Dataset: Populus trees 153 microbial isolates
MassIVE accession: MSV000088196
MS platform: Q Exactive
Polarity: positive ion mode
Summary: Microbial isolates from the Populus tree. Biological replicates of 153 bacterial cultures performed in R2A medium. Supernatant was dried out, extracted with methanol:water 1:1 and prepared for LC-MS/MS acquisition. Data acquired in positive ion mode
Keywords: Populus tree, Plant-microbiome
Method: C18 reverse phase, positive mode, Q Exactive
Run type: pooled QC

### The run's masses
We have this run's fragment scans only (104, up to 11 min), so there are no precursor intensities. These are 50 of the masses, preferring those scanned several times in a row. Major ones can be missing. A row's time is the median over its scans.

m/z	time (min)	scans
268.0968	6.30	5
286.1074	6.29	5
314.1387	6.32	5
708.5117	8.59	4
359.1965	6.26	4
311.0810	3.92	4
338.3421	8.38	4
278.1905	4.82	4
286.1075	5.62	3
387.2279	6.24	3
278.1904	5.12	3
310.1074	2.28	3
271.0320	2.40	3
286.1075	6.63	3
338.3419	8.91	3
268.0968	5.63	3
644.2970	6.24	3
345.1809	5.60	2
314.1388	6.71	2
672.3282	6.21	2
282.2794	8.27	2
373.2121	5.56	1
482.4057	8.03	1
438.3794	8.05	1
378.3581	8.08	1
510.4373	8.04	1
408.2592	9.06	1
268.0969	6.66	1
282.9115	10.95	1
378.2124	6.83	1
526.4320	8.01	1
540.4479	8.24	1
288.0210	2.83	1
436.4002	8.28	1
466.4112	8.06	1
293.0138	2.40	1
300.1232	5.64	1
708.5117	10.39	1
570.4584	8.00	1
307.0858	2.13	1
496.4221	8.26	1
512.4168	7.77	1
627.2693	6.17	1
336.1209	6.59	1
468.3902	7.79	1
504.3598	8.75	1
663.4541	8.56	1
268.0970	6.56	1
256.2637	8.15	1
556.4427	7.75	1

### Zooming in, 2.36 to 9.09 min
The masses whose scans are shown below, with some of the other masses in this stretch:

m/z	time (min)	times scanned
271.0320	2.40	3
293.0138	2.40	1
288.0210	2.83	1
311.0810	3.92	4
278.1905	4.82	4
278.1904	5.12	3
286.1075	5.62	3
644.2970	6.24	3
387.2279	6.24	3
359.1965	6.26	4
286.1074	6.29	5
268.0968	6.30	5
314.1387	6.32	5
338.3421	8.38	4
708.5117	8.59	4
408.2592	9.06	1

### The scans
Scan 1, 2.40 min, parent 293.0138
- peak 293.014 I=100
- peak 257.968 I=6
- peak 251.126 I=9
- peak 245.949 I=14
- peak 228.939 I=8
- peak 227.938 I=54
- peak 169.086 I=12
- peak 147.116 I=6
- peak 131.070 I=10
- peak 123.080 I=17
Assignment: The ion is C9H10N4NaO2S2+. Another ion of the same compound would help confirm this.

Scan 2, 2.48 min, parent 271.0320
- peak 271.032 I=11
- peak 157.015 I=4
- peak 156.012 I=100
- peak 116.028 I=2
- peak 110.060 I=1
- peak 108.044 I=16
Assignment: Best structure, with high confidence: sulfamethizole, Cc1nnc(NS(=O)(=O)c2ccc(N)cc2)s1 (C9H10N4O2S2, [M+H]+).
Assigned peaks:
108.044 C6H6NO+ (loss of C3H5N3OS2)
156.012 C6H6NO2S+ (loss of C3H5N3S)
271.032 C9H11N4O2S2+ precursor
Candidates for C9H10N4O2S2 [M+H]+, with the chance of each:
sulfamethizole, Cc1nnc(NS(=O)(=O)c2ccc(N)cc2)s1 (0.94)
not listed (0.06)

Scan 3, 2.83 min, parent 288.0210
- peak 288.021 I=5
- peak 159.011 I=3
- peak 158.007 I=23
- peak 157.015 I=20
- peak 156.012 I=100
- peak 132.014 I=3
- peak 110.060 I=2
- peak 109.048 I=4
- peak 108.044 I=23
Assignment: Tentatively Cc1onc(NS(=O)(=O)c2ccc(N)cc2)c1Cl (C10H10ClN3O3S, [M+H]+).
Assigned peaks:
108.044 C6H6NO+ (loss of C4H5ClN2O2S)
156.012 C6H6NO2S+ (loss of C4H5ClN2O)
288.021 C10H11ClN3O3S+ precursor
Candidates for C10H10ClN3O3S [M+H]+, with the chance of each:
Cc1onc(NS(=O)(=O)c2ccc(N)cc2)c1Cl (0.67)
not listed (0.33)

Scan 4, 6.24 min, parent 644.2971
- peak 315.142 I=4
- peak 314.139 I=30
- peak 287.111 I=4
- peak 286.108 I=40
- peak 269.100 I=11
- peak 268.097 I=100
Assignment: Likely Coumarin 314, CCOC(=O)c1cc2cc3c4c(c2oc1=O)CCCN4CCC3 (C18H19NO4, [2M+NH4]+). Another ion of the same compound would help confirm this.
Assigned peaks:
268.097 C16H14NO3+
286.108 C16H16NO4+
314.139 C18H20NO4+

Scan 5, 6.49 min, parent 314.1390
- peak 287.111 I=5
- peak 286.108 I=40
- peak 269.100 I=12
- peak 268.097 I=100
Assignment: This mass peaks at the same time as that of scan 4, and the two masses fit one molecule, C18H19NO4, as [2M+NH4]+ there and [M+H]+ here. Best structure, with high confidence: Coumarin 314, CCOC(=O)c1cc2cc3c4c(c2oc1=O)CCCN4CCC3 (C18H19NO4, [M+H]+).
Assigned peaks:
268.097 C16H14NO3+ (loss of C2H6O)
286.108 C16H16NO4+ (loss of C2H4)
Candidates for C18H19NO4 [M+H]+, with the chance of each:
Coumarin 314, CCOC(=O)c1cc2cc3c4c(c2oc1=O)CCCN4CCC3 (0.94)
not listed (0.06)

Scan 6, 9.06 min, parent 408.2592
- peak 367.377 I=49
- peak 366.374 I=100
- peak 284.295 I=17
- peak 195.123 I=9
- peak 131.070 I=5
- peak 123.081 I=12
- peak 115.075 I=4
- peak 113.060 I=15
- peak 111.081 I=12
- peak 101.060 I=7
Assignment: Low-mass fragments fit 123.081 C8H11O+, 113.060 C6H9O2+, 111.081 C7H11O+, 101.060 C5H9O2+.

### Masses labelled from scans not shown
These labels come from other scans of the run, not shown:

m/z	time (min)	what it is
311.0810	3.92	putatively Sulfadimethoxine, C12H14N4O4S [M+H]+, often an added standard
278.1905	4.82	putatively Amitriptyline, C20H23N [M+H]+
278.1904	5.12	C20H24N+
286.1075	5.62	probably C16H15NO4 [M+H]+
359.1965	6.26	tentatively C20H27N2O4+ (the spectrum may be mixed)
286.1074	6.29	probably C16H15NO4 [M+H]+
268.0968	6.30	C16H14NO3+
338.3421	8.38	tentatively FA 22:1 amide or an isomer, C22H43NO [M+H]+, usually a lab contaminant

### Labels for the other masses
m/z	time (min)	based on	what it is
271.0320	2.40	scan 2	sulfamethizole, C9H10N4O2S2 [M+H]+, often an added standard
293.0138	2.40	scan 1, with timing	probably [M+Na]+ of the molecule that gives 271.0320 (sulfamethizole), often an added standard
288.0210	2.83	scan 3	tentatively Cc1onc(NS(=O)(=O)c2ccc(N)cc2)c1Cl, C10H10ClN3O3S [M+H]+, often an added standard
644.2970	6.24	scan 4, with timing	probably [2M+NH4]+ of the molecule that gives 314.1387 (Coumarin 314), usually a lab contaminant
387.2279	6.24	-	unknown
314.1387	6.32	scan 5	Coumarin 314, C18H19NO4 [M+H]+, usually a lab contaminant
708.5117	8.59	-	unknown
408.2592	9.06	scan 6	unknown

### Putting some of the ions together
- At 2.40 min, 2 masses probably come from one molecule, sulfamethizole (C9H10N4O2S2), often an added standard: 271.0320 [M+H]+ and 293.0138 [M+Na]+.
- At 6.32 min, 2 masses probably come from one molecule, Coumarin 314 (C18H19NO4), usually a lab contaminant: 314.1387 [M+H]+ and 644.2970 [2M+NH4]+.